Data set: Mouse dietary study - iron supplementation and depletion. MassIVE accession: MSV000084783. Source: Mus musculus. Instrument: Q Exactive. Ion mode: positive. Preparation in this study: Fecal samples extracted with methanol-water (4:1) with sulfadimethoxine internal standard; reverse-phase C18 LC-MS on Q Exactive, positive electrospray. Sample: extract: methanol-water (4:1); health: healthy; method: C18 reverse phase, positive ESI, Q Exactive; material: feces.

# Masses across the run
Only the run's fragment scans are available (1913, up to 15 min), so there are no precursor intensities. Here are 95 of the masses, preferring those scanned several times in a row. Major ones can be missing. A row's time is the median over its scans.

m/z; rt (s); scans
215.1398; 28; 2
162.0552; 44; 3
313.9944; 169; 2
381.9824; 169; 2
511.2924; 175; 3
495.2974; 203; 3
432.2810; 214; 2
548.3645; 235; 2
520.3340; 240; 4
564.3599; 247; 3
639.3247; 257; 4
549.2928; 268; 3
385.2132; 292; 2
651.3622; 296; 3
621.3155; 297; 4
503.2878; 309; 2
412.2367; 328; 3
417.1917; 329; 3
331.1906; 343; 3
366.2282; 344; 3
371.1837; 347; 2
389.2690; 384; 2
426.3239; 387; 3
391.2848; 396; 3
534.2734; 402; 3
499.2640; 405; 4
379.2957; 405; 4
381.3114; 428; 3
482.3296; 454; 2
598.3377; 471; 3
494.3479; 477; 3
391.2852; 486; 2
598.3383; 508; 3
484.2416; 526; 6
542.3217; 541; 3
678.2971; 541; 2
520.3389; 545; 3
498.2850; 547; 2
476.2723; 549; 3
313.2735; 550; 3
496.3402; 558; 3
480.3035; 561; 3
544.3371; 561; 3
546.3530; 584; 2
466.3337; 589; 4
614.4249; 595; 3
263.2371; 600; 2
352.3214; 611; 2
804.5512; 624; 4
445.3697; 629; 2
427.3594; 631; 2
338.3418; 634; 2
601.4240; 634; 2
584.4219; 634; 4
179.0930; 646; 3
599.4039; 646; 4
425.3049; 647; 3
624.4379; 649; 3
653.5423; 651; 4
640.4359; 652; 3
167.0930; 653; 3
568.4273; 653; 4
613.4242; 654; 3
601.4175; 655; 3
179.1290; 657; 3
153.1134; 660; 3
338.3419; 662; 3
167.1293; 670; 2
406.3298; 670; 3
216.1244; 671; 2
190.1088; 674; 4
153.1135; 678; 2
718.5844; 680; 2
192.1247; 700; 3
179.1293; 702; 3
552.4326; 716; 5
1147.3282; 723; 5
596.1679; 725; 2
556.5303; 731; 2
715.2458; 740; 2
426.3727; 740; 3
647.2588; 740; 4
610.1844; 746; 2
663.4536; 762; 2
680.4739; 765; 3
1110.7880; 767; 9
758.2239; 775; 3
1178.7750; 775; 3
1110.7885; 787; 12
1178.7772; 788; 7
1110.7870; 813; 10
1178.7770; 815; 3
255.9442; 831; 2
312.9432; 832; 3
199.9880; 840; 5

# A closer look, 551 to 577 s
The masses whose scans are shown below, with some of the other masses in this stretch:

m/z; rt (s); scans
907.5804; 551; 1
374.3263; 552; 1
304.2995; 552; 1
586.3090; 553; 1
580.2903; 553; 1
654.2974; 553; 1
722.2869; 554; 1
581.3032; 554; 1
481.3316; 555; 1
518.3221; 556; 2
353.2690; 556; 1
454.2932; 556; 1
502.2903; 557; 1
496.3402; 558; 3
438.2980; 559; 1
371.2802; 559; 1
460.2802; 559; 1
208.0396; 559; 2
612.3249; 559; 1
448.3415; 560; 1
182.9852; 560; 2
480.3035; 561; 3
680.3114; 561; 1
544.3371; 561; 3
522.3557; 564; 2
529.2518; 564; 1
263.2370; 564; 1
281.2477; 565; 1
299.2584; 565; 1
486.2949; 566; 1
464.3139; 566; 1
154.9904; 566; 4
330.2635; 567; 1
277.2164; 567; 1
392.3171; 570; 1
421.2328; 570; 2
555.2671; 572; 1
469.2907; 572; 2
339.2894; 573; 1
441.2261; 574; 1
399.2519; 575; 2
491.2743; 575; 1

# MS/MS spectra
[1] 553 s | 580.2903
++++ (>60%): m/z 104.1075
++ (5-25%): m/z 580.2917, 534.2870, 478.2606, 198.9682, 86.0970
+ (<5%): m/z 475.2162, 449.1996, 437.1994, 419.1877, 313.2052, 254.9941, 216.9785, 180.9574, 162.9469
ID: Low-mass fragments fit 104.1075 C5H14NO+, 86.0970 C5H12N+. Often a marker: 104.1075 (choline); isomers are possible. Tentative formulas, best first: C28H47NNaO8S+, score 0.28. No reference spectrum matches.

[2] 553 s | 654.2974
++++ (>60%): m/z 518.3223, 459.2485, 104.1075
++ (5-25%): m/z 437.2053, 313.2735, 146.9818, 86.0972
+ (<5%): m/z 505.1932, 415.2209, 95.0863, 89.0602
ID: Low-mass fragments fit 104.1075 C5H14NO+, 86.0972 C5H12N+. Often a marker: 104.1075 (choline); isomers are possible. No confident formula. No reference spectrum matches.

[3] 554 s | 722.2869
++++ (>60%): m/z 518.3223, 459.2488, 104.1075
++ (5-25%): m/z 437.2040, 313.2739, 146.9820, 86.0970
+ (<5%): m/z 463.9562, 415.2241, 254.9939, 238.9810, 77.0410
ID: Low-mass fragments fit 104.1075 C5H14NO+, 86.0970 C5H12N+. Often a marker: 104.1075 (choline); isomers are possible. No confident formula. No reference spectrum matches.

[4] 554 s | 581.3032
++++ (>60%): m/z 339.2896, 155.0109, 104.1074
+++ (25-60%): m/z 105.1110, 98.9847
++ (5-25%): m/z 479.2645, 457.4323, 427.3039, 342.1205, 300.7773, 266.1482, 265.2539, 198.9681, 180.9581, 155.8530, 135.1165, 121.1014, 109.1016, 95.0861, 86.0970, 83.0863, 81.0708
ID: Low-mass fragments fit 121.1014 C9H13+, 109.1016 C8H13+, 104.1074 C5H14NO+, 95.0861 C7H11+, 86.0970 C5H12N+, 83.0863 C6H11+. Often a marker: 104.1074 (choline); isomers are possible. No confident formula. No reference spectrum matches.

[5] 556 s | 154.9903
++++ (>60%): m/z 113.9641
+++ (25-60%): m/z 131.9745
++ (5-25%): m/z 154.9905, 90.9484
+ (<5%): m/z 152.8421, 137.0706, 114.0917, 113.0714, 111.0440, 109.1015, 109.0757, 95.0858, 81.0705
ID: Reads as iron adduct ion (FeC4H7N2O+).

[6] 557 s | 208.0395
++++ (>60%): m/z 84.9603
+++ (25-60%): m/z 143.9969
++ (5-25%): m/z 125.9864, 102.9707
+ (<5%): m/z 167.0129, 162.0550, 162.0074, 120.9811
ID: Reads as calcium adduct ion (CaC7H10N3O2+).

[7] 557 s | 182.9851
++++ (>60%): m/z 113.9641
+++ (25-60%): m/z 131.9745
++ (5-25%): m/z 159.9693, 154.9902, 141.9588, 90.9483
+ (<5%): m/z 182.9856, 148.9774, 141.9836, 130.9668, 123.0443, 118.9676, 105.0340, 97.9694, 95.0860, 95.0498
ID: Likely inorganic or metal-containing ion.

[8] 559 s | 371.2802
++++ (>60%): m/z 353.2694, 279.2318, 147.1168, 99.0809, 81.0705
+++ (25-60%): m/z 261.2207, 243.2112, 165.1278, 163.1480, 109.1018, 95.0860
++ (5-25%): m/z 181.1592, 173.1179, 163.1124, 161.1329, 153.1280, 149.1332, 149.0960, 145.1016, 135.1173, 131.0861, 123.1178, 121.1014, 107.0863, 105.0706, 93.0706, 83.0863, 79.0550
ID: Probably MG 18:2;O, C21H38O5, as [M+H]+.
Peaks:
  79.0550 C6H7+
  81.0705 C6H9+
  83.0863 C6H11+
  93.0706 C7H9+
  95.0860 C7H11+
  99.0809 C6H11O+
  105.0706 C8H9+
  107.0863 C8H11+
  109.1018 C8H13+
  121.1014 C9H13+
  123.1178 C9H15+
  131.0861 C10H11+
  135.1173 C10H15+
  145.1016 C11H13+
  147.1168 C11H15+
  149.0960 C10H13O+
  149.1332 C11H17+
  153.1280 C10H17O+
  161.1329 C12H17+
  163.1124 C11H15O+
  163.1480 C12H19+
  165.1278 C11H17O+
  173.1179 C9H17O3+ (C12H22O2 lost)
  181.1592 C12H21O+ (C9H18O4 lost)
  243.2112 C18H27+
  279.2318 C18H31O2+ (C3H8O3 lost)
  353.2694 C21H37O4+ (H2O lost)

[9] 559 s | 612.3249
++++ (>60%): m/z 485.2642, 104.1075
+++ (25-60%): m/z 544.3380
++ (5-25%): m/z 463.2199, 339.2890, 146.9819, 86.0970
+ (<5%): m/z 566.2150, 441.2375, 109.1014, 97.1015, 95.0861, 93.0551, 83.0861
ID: Low-mass fragments fit 104.1075 C5H14NO+, 86.0970 C5H12N+. Often a marker: 104.1075 (choline); isomers are possible. No confident formula. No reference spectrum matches.

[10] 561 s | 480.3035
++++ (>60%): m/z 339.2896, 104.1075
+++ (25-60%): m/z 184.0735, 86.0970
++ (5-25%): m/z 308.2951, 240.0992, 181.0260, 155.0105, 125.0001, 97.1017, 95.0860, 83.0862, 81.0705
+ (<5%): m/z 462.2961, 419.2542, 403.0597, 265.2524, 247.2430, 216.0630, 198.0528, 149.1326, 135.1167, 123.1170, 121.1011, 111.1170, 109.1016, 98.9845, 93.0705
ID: Low-mass fragments fit 104.1075 C5H14NO+, 97.1017 C7H13+, 95.0860 C7H11+, 86.0970 C5H12N+, 83.0862 C6H11+, 81.0705 C6H9+. Often a marker: 104.1075 (choline); isomers are possible. No confident formula. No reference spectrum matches.

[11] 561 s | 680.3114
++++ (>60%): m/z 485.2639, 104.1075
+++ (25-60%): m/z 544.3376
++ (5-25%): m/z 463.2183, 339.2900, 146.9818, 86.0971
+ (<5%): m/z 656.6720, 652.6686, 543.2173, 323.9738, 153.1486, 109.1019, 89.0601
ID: Low-mass fragments fit 104.1075 C5H14NO+, 86.0971 C5H12N+. Often a marker: 104.1075 (choline); isomers are possible. No confident formula. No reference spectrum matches.

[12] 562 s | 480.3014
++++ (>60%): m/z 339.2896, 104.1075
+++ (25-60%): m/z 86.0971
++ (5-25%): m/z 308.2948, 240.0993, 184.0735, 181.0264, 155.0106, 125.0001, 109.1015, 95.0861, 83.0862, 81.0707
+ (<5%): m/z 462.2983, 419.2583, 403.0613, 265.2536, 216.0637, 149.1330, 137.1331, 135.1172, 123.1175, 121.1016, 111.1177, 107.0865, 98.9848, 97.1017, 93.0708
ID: Low-mass fragments fit 109.1015 C8H13+, 104.1075 C5H14NO+, 95.0861 C7H11+, 86.0971 C5H12N+, 83.0862 C6H11+, 81.0707 C6H9+. Often a marker: 104.1075 (choline); isomers are possible. No confident formula. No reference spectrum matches.

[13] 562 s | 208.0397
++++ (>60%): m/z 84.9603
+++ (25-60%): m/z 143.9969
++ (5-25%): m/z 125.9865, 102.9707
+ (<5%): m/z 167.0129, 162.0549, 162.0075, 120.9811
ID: Reads as calcium adduct ion (CaC7H10N3O2+).

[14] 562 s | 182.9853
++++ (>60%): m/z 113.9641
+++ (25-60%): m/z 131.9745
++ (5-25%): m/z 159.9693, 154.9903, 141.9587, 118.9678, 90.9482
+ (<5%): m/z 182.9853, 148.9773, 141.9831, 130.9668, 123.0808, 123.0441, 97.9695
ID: Likely inorganic or metal-containing ion.

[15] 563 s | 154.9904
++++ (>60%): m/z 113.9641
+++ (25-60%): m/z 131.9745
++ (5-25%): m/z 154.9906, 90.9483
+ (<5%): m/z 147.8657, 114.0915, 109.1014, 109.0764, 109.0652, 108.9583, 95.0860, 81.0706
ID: Reads as iron adduct ion (FeC4H7N2O+).

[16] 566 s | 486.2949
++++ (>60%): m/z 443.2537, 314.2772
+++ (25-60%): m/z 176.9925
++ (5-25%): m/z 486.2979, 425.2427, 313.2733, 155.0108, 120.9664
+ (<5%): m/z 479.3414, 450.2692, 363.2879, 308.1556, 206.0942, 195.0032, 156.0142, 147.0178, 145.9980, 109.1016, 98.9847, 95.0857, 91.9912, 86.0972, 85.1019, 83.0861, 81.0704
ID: Probably LPE O-18:2, C23H46NO6P, as [M+Na]+.
Peaks:
  176.9925 C3H7NaO5P+
  425.2427 C21H39NaO5P+ (C2H7NO lost)
  443.2537 C21H41NaO6P+ (C2H5N lost)
  486.2979 C23H46NNaO6P+ precursor

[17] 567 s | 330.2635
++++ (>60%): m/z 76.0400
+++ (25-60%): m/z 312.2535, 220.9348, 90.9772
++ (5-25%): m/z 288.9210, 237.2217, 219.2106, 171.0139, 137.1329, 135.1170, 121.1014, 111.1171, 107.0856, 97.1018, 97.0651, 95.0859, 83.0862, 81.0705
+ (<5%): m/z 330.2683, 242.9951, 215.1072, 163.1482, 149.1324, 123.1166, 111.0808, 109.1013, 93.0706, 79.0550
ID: [M+H]+ of C18H35NO4; a weak lead is 3-hydroxyhexadecanoyl glycine, CCCCCCCCCCCCCC(O)CC(=O)NCC(=O)O or something close to it. Class: Carboxylic acids and derivatives.
Peaks:
  76.0400 C2H6NO2+
  81.0705 C6H9+
  83.0862 C6H11+
  93.0706 C7H9+
  95.0859 C7H11+
  97.0651 C6H9O+
  97.1018 C7H13+
  107.0856 C8H11+
  109.1013 C8H13+
  111.1171 C8H15+
  121.1014 C9H13+
  135.1170 C10H15+
  137.1329 C10H17+ (C8H19NO4 lost)
  149.1324 C11H17+
  219.2106 C16H27+
  237.2217 C16H29O+ (C2H7NO3 lost)
  312.2535 C18H34NO3+ (H2O lost)
  330.2683 C18H36NO4+ precursor

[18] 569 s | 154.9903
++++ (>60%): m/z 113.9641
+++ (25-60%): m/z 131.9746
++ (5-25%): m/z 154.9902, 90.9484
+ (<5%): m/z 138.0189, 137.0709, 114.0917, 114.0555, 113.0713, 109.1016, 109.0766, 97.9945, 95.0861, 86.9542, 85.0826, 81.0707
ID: Likely inorganic or metal-containing ion.

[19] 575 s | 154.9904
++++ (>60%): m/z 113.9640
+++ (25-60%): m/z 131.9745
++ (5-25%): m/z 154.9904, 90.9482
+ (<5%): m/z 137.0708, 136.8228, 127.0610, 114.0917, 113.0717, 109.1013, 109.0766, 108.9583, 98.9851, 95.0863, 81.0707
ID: Likely inorganic or metal-containing ion.

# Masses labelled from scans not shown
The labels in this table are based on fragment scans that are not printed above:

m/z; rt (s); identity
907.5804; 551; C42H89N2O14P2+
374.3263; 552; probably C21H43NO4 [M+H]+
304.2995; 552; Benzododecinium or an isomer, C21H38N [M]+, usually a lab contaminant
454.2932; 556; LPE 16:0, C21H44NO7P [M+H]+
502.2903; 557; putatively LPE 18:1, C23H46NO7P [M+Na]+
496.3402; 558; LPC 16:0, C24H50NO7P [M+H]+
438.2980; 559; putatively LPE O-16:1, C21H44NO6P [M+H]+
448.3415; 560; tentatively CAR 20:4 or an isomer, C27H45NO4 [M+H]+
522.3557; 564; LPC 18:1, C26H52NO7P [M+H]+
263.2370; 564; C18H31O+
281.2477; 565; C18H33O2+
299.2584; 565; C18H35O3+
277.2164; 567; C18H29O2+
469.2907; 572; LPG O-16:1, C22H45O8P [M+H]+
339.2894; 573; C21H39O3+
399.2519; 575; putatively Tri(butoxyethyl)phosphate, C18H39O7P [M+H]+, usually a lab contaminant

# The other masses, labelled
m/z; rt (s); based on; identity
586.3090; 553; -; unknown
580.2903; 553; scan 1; unknown
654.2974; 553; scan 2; unknown
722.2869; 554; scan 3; unknown
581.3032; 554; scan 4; unknown
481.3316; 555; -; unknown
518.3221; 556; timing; probably [M+Na]+ of the molecule that gives 496.3402 (LPC 16:0)
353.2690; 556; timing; probably [M+H-H2O]+ of the molecule that gives 371.2802 (likely MG 18:2;O)
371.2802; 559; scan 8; likely MG 18:2;O, C21H38O5 [M+H]+
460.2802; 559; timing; probably [M+Na]+ of the molecule that gives 438.2980 (putatively LPE O-16:1)
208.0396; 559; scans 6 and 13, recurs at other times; probably a calcium adduct ion (perhaps background, or a peak's tail)
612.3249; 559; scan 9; unknown
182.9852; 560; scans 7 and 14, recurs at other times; probably an inorganic or metal-containing ion (perhaps background, or a peak's tail)
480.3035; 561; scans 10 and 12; unknown
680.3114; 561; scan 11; unknown
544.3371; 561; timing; probably [M+Na]+ of the molecule that gives 522.3557 (LPC 18:1)
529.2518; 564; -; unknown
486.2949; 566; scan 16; likely LPE O-18:2, C23H46NO6P [M+Na]+
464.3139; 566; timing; probably [M+H]+ of the molecule that gives 486.2949 (likely LPE O-18:2)
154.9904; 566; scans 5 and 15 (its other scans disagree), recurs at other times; probably an iron adduct ion (perhaps background, or a peak's tail)
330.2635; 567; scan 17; tentatively 3-hydroxyhexadecanoyl glycine or an isomer, C18H35NO4 [M+H]+
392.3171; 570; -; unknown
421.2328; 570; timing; probably [M+Na]+ of the molecule that gives 399.2519 (putatively Tri(butoxyethyl)phosphate), usually a lab contaminant
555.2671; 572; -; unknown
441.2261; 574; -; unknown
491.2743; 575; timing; probably [M+Na]+ of the molecule that gives 469.2907 (LPG O-16:1)

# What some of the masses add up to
- At 558 s, 2 masses probably come from one molecule, LPC 16:0 (C24H50NO7P): 496.3402 [M+H]+ and 518.3221 [M+Na]+.
- At 559 s, 2 masses probably come from one molecule, putatively LPE O-16:1 (C21H44NO6P): 438.2980 [M+H]+ and 460.2802 [M+Na]+.
- At 559 s, 2 masses probably come from one molecule, likely MG 18:2;O (C21H38O5): 371.2802 [M+H]+ and 353.2690 [M+H-H2O]+.
- At 564 s, 2 masses probably come from one molecule, LPC 18:1 (C26H52NO7P): 522.3557 [M+H]+ and 544.3371 [M+Na]+.
- At 566 s, 2 masses probably come from one molecule, likely LPE O-18:2 (C23H46NO6P): 486.2949 [M+Na]+ and 464.3139 [M+H]+.
- At 572 s, 2 masses probably come from one molecule, LPG O-16:1 (C22H45O8P): 469.2907 [M+H]+ and 491.2743 [M+Na]+.
- At 575 s, 2 masses probably come from one molecule, putatively Tri(butoxyethyl)phosphate (C18H39O7P), usually a lab contaminant: 399.2519 [M+H]+ and 421.2328 [M+Na]+.